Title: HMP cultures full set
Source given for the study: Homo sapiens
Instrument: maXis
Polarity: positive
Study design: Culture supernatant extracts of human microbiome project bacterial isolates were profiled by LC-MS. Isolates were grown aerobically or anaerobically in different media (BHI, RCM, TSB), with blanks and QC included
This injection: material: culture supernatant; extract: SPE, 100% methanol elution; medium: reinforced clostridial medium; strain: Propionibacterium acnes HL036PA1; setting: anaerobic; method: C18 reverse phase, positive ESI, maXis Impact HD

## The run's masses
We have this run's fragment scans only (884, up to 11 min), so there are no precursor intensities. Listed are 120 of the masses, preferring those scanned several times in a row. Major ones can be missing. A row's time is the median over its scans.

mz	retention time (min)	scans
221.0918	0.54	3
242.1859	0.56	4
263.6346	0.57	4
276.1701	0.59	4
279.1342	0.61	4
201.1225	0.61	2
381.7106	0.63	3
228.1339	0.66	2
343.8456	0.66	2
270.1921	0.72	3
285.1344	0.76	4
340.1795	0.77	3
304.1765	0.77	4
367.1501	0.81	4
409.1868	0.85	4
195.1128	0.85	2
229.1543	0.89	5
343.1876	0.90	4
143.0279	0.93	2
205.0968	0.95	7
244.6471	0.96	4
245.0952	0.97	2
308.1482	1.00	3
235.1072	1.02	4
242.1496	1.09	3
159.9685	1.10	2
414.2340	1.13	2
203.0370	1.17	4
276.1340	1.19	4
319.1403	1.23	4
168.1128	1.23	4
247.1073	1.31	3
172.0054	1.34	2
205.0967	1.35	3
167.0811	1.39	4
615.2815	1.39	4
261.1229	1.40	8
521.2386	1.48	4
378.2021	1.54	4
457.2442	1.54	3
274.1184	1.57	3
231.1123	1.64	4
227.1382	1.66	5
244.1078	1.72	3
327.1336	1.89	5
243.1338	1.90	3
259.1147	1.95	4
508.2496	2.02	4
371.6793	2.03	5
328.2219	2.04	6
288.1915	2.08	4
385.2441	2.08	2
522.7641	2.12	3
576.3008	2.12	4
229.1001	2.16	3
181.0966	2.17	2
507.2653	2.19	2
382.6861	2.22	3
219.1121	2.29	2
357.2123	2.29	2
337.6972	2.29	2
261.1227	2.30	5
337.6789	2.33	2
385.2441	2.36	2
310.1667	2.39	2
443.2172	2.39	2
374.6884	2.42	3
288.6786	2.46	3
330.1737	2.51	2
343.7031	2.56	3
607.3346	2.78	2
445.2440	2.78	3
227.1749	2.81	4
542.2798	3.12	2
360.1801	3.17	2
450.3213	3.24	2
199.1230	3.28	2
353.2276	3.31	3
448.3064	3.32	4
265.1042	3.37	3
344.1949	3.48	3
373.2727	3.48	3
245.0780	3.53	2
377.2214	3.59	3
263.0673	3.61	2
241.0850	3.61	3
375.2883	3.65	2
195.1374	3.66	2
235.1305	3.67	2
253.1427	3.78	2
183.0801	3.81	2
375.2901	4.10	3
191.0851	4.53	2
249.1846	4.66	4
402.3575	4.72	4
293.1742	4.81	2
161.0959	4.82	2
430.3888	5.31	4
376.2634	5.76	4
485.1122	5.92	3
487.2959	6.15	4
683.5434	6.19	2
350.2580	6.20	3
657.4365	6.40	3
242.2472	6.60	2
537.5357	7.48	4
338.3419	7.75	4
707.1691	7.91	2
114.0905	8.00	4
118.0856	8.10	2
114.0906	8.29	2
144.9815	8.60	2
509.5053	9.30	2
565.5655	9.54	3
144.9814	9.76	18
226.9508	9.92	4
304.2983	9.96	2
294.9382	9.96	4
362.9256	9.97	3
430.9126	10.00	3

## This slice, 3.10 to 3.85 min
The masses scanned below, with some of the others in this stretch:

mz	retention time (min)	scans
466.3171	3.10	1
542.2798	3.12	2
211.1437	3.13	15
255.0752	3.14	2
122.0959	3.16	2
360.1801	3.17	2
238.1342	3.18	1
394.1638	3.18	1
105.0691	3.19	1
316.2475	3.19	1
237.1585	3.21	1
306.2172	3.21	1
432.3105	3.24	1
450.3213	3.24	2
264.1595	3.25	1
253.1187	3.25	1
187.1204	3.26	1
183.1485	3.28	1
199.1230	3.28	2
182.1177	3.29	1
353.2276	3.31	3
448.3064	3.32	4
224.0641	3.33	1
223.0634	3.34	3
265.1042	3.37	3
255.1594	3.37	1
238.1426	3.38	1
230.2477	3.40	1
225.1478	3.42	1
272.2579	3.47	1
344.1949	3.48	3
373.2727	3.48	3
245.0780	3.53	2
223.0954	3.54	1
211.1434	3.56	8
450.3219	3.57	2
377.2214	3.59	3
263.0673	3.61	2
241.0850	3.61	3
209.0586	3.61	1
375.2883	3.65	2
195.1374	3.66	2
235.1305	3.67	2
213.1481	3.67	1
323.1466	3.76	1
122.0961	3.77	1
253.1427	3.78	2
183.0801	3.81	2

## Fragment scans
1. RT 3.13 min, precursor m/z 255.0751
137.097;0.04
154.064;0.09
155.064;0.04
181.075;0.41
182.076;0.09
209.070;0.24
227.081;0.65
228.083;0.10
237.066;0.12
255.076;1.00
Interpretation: C14H11N2O3+; most likely C14H10N2O3 as [M+H]+. No structure assigned. (p = 0.97).
Fragment ions:
m/z 255.076 precursor
m/z 237.066 C14H9N2O2+ loss of H2O
m/z 227.081 C13H11N2O2+ loss of CO
m/z 209.070 C13H9N2O+ loss of CH2O2
m/z 181.075 C12H9N2+ loss of C2H2O3
m/z 154.064 C11H8N+ loss of C3H3NO3
Ranked candidates for C14H10N2O3 [M+H]+:
15% 9H-Pyrido(3,4-b)indole-3-carboxylic acid, 1-acetyl-, CC(=O)c1nc(C(=O)O)cc2c1[nH]c1ccccc12
10% O=C(O)c1cc2c([nH]c3ccccc32)c(C=CO)n1 (in silico)
75% something else

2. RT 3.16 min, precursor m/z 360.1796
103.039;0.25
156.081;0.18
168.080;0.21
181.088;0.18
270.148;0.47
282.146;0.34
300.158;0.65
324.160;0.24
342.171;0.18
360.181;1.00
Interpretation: C20H26NO5+; most likely C20H25NO5 as [M+H]+. No structure assigned. (p = 0.94).
Fragment ions:
m/z 360.181 precursor
m/z 324.160 C20H22NO3+ loss of 2 H2O
m/z 300.158 C18H22NO3+ loss of C2H4O2
m/z 270.148 C17H20NO2+ loss of C3H6O3
m/z 181.088 C13H11N+•
m/z 168.080 C12H10N+ loss of C8H16O5
m/z 156.081 C11H10N+
m/z 103.039 C4H7O3+

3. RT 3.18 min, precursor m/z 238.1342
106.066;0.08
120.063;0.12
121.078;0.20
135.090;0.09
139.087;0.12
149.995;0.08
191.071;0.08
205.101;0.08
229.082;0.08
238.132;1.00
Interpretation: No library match. Formula: undetermined.

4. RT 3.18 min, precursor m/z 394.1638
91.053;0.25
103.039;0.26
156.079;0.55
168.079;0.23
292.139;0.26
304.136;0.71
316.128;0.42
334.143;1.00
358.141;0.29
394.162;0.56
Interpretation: Tentative composition C23H24NO5+. A better scan would help confirm this. (p = 0.82).
Fragment ions:
m/z 394.162 precursor
m/z 358.141 C23H20NO3+ loss of 2 H2O
m/z 334.143 C21H20NO3+ loss of C2H4O2
m/z 316.128 C18H20O5+•
m/z 168.079 C9H12O3+•
m/z 156.079 C11H10N+
m/z 103.039 C4H7O3+
m/z 91.053 C7H7+

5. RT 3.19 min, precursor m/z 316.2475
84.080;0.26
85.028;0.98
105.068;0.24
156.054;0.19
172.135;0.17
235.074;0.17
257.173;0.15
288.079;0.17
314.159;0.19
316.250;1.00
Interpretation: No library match. Formula: undetermined. Precursor loses C3H9N to 257.173. Fragments with one fitting formula: 85.028 C4H5O2+, 84.080 C5H10N+.

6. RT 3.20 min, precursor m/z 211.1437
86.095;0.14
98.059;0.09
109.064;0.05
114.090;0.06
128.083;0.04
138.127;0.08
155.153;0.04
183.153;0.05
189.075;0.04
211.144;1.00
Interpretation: Composition C11H19N2O2+; not identified further.

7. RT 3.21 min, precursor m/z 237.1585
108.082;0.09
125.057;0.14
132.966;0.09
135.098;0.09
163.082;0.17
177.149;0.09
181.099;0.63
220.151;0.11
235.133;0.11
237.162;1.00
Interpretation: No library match. Formula: undetermined.

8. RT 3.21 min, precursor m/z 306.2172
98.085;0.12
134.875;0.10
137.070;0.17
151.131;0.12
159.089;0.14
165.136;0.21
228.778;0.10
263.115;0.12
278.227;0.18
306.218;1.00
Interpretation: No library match. Formula: undetermined.

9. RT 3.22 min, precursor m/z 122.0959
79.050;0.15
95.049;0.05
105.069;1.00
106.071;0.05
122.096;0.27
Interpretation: Composition C8H12N+; not identified further. (p = 1.00).
Fragment ions:
m/z 122.096 precursor
m/z 105.069 C8H9+ loss of NH3

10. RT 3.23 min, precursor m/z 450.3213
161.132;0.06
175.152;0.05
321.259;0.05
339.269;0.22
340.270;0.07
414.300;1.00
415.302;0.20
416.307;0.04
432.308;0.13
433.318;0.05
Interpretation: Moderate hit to Glycoursodeoxycholic acid, CC(CCC(=O)NCC(=O)O)C1CCC2C3C(O)CC4CC(O)CCC4(C)C3CCC12C; C26H43NO5 as [M+H]+. The formula is firmer than the structure. The spectrum does not separate it from glycodeoxycholic acid (CC(CCC(=O)NCC(=O)O)C1CCC2C3CCC4CC(O)CCC4(C)C3CC(O)C12C).
Fragment ions:
m/z 432.308 C26H42NO4+ loss of H2O
m/z 414.300 C26H40NO3+ loss of 2 H2O
m/z 339.269 C24H35O+
m/z 161.132 C12H17+

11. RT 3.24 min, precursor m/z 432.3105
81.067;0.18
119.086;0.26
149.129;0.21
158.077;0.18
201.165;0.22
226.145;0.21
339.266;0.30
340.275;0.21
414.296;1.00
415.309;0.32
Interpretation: Appears at about the same time as scan 10, and together they fit one molecule, C26H43NO5, as [M+H]+ there and [M+H-H2O]+ here. That would make the ion C26H42NO4+.

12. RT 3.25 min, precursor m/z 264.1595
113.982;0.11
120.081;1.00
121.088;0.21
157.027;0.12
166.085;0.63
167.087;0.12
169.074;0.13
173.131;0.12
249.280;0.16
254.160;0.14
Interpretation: [M+H]+ of C15H21NO3; a weak lead is Phe-C6:0, CCCCCC(=O)NC(Cc1ccccc1)C(=O)O or something close to it. (p = 0.58).
Fragment ions:
m/z 173.131 C13H17+ loss of C2H5NO3
m/z 166.085 C9H12NO2+ loss of C6H10O
m/z 121.088 C8H11N+•
m/z 120.081 C8H10N+ loss of C7H12O3
Ranked candidates for C15H21NO3 [M+H]+:
14% Phe-C6:0, CCCCCC(=O)NC(Cc1ccccc1)C(=O)O
13% 2-(4-methylpentanoylamino)-3-phenylpropanoic acid, CC(C)CCC(=O)NC(Cc1ccccc1)C(=O)O
73% something else

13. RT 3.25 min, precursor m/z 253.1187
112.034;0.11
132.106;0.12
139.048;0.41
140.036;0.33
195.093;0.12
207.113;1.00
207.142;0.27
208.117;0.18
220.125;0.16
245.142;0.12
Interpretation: C12H17N2O4+; most likely C12H16N2O4 as [M+H]+. No structure assigned. (p = 0.90).
Fragment ions:
m/z 207.113 C11H15N2O2+ loss of CH2O2
m/z 139.048 C6H7N2O2+ loss of C6H10O2

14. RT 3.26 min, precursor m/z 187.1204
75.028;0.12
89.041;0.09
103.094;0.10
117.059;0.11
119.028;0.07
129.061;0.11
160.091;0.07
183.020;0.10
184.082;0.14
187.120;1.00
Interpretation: Composition C10H16N2Na+; not identified further. Another ion of the same compound would help confirm this.

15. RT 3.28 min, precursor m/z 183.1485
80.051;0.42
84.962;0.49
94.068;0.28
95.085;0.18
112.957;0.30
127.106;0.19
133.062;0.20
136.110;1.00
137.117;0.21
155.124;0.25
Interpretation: Tentative composition C10H19N2O+. Possibly formed in the source.

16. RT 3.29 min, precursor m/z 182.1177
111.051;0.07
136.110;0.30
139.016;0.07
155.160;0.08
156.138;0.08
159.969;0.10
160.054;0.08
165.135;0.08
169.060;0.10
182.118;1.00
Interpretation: C10H16NO2+; most likely C10H15NO2 as [M+H]+. No structure assigned.

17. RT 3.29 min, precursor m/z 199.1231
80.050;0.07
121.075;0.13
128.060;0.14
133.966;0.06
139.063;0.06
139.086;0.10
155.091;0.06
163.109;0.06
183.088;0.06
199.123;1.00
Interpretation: C13H15N2+; most likely C13H14N2 as [M+H]+. No structure assigned.

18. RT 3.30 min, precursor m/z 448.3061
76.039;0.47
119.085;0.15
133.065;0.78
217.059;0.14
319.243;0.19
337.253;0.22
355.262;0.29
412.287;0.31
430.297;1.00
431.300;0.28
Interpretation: C26H42NO5+; most likely C26H41NO5 as [M+H]+. No structure assigned.

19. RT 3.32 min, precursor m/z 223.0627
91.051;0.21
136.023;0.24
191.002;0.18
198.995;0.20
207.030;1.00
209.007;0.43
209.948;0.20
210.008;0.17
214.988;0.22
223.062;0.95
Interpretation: Reads as siloxane background ion. A better scan would help confirm this. (p = 0.93)

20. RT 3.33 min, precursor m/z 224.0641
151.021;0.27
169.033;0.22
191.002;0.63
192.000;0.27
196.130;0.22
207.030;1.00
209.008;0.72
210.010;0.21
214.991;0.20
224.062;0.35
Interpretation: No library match. Formula: undetermined.

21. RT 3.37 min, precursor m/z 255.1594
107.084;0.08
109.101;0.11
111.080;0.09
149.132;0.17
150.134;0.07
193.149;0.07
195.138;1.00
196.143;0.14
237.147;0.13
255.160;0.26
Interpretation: C14H23O4+; most likely C14H22O4 as [M+H]+. No structure assigned. (p = 0.73).
Fragment ions:
m/z 255.160 precursor
m/z 237.147 C14H21O3+ loss of H2O
m/z 195.138 C12H19O2+ loss of C2H4O2
m/z 149.132 C11H17+ loss of C3H6O4
m/z 111.080 C7H11O+ loss of C7H12O3
m/z 109.101 C8H13+ loss of C6H10O4

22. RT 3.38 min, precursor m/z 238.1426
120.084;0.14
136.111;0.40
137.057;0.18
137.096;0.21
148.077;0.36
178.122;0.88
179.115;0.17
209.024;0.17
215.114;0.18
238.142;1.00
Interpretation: Composition C13H20NO3+; not identified further. A better scan would help confirm this.

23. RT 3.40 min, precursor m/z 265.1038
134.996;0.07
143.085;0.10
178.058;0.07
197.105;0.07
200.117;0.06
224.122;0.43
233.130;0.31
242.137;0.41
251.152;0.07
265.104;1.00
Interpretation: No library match. Formula: undetermined.

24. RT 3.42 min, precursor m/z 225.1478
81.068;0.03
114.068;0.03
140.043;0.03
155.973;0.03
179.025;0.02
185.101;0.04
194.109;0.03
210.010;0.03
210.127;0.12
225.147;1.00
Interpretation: Tentative composition C13H21O3+. A better scan would help confirm this.

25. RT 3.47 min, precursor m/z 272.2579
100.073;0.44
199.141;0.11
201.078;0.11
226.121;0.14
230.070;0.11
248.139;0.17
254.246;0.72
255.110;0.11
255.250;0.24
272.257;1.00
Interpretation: Tentatively the lipid SPB 16:1;O2 (C16H33NO2, [M+H]+).

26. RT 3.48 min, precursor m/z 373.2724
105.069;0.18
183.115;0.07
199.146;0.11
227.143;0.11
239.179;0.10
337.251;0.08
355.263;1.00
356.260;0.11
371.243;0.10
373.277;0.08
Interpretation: Composition C24H37O3+; not identified further. (p = 0.99).
Fragment ions:
m/z 355.263 C24H35O2+ loss of H2O
m/z 337.251 C24H33O+ loss of 2 H2O
m/z 239.179 C18H23+ loss of C6H14O3
m/z 227.143 C16H19O+ loss of C8H18O2
m/z 183.115 C14H15+ loss of C10H22O3
m/z 105.069 C8H9+

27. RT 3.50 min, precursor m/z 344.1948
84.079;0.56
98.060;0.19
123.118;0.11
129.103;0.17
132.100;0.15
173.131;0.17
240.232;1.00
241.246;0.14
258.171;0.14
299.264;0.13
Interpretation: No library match. Formula: undetermined. Fragments with one fitting formula: 84.079 C5H10N+.

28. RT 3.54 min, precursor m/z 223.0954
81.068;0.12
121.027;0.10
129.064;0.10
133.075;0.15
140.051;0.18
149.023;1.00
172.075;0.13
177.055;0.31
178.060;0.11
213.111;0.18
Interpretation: Tentative composition C12H15O4+. (p = 0.69).
Fragment ions:
m/z 177.055 C10H9O3+ loss of C2H6O
m/z 149.023 C8H5O3+ loss of C4H10O
m/z 121.027 C7H5O2+ loss of C5H10O2
Ranked candidates for C12H14O4 [M+H]+:
25% Diethyl phthalate, CCOC(=O)c1ccccc1C(=O)OCC
75% something else

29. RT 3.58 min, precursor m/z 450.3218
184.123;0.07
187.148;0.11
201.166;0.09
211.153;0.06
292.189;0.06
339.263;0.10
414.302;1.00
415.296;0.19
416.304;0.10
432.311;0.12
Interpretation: Composition C26H44NO5+; not identified further.

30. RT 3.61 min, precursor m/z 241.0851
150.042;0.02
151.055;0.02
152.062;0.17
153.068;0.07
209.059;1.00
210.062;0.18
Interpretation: Composition C15H13O3+; not identified further. A better scan would help confirm this. (p = 0.96).
Fragment ions:
m/z 209.059 C14H9O2+ loss of CH4O
m/z 152.062 C12H8+•

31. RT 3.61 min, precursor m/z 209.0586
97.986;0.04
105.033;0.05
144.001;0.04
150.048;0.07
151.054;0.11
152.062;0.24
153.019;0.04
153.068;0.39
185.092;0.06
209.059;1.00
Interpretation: C14H9O2+; most likely C14H8O2 as [M+H]+. No structure assigned. (p = 0.92).
Fragment ions:
m/z 209.059 precursor
m/z 153.068 C12H9+ loss of C2O2
m/z 152.062 C12H8+•
m/z 151.054 C12H7+ loss of C2H2O2
m/z 105.033 C7H5O+ loss of C7H4O
Ranked candidates for C14H8O2 [M+H]+:
22% Phenanthrenequinone, O=C1C(=O)c2ccccc2-c2ccccc21
78% something else

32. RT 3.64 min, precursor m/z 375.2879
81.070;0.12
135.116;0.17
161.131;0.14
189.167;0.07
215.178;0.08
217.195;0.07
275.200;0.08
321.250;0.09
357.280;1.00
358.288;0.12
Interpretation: Composition C24H39O3+; not identified further. (p = 0.99). Class: Steroids and steroid derivatives.
Fragment ions:
m/z 357.280 C24H37O2+ loss of H2O
m/z 275.200 C18H27O2+ loss of C6H12O
m/z 217.195 C16H25+ loss of C8H14O3
m/z 215.178 C16H23+ loss of C8H16O3
m/z 161.131 C12H17+
m/z 135.116 C10H15+
m/z 81.070 C6H9+

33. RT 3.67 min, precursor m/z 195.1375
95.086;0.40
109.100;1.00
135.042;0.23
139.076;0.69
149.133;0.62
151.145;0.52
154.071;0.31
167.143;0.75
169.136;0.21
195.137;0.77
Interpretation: Composition C12H19O2+; not identified further.

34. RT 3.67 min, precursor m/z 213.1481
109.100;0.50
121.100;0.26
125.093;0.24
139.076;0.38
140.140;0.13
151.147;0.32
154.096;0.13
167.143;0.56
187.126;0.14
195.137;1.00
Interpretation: Composition C12H21O3+; not identified further. (p = 1.00).
Fragment ions:
m/z 195.137 C12H19O2+ loss of H2O
m/z 167.143 C11H19O+ loss of CH2O2
m/z 151.147 C11H19+ loss of CH2O3
m/z 139.076 C8H11O2+ loss of C4H10O
m/z 121.100 C9H13+ loss of C3H8O3
m/z 109.100 C8H13+ loss of C4H8O3

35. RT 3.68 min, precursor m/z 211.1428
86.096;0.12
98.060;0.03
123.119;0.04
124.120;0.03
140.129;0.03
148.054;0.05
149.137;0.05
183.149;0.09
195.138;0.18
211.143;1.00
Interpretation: Composition C11H19N2O2+; not identified further. A better scan would help confirm this.

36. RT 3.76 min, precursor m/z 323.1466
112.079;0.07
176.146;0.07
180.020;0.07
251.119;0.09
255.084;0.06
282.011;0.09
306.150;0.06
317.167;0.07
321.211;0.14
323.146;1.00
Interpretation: Tentative composition C15H24NaO6+. Another ion of the same compound would help confirm this.

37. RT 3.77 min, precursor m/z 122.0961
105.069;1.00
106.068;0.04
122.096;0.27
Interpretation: Composition C8H12N+; not identified further. (p = 0.99).
Fragment ions:
m/z 122.096 precursor
m/z 105.069 C8H9+ loss of NH3

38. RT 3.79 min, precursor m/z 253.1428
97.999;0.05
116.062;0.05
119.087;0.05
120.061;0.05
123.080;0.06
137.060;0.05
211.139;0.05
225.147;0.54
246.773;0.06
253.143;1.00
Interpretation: C14H21O4+; most likely C14H20O4 as [M+H]+. No structure assigned. A better scan would help confirm this. (p = 0.87).
Fragment ions:
m/z 253.143 precursor
m/z 225.147 C13H21O3+ loss of CO
m/z 137.060 C8H9O2+ loss of C6H12O2
m/z 123.080 C8H11O+ loss of C6H10O3

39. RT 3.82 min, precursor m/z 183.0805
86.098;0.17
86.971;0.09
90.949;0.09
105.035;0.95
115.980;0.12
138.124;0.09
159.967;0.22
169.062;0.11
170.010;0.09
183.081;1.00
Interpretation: Composition C13H11O+; not identified further.

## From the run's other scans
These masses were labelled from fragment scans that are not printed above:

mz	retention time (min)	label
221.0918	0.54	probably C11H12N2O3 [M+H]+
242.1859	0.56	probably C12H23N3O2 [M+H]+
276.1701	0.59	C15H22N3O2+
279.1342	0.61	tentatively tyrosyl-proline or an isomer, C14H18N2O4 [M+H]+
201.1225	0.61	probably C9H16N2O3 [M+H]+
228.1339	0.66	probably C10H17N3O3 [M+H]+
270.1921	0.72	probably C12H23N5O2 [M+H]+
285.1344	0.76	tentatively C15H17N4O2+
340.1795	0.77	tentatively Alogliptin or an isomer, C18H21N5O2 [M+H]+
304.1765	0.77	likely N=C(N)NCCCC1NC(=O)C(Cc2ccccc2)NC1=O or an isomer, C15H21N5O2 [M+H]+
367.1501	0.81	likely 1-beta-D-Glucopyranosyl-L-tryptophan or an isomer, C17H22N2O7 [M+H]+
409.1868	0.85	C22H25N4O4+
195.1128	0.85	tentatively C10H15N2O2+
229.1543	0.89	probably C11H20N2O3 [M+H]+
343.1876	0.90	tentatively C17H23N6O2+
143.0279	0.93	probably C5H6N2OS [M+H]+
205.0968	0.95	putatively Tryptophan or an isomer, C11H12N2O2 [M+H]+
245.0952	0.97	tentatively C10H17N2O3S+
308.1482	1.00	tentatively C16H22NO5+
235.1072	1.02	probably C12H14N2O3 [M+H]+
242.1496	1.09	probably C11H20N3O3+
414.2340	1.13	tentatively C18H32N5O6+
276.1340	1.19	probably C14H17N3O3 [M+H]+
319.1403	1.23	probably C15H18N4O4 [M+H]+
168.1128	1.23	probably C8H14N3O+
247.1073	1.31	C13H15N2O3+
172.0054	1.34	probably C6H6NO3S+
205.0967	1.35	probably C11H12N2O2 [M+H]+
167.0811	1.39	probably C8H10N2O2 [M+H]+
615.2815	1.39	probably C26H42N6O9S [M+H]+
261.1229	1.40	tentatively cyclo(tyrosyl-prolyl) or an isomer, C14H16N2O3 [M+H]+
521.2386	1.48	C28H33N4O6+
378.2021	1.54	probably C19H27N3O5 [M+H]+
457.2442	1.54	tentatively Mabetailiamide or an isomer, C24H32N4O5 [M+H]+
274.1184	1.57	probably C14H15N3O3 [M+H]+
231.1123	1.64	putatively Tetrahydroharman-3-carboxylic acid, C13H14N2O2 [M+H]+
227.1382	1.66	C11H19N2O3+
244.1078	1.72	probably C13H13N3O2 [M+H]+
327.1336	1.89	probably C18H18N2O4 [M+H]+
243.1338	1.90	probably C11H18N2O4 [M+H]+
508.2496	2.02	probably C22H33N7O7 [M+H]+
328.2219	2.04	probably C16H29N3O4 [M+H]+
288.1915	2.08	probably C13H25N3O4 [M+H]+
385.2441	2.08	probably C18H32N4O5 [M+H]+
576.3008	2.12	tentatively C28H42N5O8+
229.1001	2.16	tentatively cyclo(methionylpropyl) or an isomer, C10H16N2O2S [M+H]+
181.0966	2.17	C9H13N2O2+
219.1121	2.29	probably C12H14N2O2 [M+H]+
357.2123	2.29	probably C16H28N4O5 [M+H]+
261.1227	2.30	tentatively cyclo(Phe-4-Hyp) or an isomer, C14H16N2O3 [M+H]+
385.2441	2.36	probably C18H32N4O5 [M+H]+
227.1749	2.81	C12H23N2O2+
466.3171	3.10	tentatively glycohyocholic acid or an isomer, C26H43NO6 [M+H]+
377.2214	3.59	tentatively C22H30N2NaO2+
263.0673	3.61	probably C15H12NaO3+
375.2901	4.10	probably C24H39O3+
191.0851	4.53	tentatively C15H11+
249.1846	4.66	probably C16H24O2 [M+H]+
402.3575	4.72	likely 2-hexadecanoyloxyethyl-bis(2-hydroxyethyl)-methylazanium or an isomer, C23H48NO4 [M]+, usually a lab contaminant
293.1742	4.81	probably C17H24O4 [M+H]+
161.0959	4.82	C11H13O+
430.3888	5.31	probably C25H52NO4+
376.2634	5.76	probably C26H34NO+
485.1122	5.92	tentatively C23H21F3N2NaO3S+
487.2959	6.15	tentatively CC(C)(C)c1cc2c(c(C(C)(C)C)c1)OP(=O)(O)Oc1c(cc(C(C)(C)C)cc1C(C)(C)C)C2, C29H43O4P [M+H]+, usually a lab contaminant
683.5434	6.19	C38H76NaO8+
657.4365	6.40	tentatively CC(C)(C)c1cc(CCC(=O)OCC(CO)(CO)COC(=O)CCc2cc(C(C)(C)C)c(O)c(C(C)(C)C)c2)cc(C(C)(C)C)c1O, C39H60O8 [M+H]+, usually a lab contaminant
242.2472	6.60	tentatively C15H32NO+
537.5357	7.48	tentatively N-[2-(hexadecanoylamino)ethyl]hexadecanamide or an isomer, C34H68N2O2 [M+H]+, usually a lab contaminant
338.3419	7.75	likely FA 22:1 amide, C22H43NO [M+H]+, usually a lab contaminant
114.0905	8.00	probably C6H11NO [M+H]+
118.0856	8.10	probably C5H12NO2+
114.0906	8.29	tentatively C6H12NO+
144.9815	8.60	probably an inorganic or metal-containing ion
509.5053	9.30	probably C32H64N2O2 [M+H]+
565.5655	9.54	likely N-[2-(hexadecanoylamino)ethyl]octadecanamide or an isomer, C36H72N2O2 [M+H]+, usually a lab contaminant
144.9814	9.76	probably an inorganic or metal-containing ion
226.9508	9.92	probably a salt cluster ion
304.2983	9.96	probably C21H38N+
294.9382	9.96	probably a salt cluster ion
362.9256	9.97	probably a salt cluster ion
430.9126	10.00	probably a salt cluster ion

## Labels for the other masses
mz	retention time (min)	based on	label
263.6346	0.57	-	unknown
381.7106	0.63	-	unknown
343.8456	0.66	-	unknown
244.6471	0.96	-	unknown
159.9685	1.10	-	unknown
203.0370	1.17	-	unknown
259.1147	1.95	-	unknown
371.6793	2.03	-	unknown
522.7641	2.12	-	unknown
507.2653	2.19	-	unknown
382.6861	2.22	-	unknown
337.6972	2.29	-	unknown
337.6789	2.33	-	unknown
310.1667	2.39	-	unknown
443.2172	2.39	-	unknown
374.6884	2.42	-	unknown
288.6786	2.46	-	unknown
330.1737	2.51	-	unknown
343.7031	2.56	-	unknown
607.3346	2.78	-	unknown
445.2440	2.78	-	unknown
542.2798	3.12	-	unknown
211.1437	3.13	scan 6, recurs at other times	probably C11H19N2O2+ (perhaps background, or a peak's tail)
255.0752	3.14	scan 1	probably C14H10N2O3 [M+H]+
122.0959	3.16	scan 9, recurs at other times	C8H12N+ (perhaps background, or a peak's tail)
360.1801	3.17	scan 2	probably C20H25NO5 [M+H]+
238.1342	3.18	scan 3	unknown
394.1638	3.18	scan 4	tentatively C23H24NO5+
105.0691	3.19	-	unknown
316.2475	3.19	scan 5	unknown
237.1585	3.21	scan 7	unknown
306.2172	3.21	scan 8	unknown
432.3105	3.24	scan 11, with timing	probably [M+H-H2O]+ of the molecule that gives 450.3213 (tentatively Glycoursodeoxycholic acid or an isomer)
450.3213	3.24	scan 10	tentatively Glycoursodeoxycholic acid or an isomer, C26H43NO5 [M+H]+
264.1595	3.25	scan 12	tentatively Phe-C6:0 or an isomer, C15H21NO3 [M+H]+
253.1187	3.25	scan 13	probably C12H16N2O4 [M+H]+
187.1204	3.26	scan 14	probably C10H16N2Na+
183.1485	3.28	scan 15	tentatively C10H19N2O+
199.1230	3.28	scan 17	probably C13H14N2 [M+H]+
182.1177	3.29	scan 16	probably C10H15NO2 [M+H]+
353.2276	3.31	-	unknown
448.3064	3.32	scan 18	probably C26H41NO5 [M+H]+
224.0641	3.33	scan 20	unknown
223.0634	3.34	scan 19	probably a siloxane background ion
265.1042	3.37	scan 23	unknown
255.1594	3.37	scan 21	probably C14H22O4 [M+H]+
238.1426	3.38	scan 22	probably C13H20NO3+
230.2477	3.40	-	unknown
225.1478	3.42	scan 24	tentatively C13H21O3+
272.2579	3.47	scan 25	tentatively SPB 16:1;O2, C16H33NO2 [M+H]+
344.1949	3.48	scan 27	unknown
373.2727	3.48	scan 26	C24H37O3+
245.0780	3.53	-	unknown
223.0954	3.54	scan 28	tentatively C12H15O4+
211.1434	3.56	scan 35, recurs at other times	probably C11H19N2O2+ (perhaps background, or a peak's tail)
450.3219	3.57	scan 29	probably C26H44NO5+
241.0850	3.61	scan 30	probably C15H13O3+
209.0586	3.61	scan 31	probably C14H8O2 [M+H]+
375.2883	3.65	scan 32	C24H39O3+
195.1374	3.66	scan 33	probably C12H19O2+
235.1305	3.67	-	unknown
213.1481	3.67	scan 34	C12H21O3+
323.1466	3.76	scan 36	tentatively C15H24NaO6+
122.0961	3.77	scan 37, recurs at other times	C8H12N+ (perhaps background, or a peak's tail)
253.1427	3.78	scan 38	probably C14H20O4 [M+H]+
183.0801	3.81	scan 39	probably C13H11O+
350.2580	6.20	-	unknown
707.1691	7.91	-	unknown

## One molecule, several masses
- At 3.24 min, 2 masses probably come from one molecule, tentatively Glycoursodeoxycholic acid or an isomer (C26H43NO5): 450.3213 [M+H]+ and 432.3105 [M+H-H2O]+.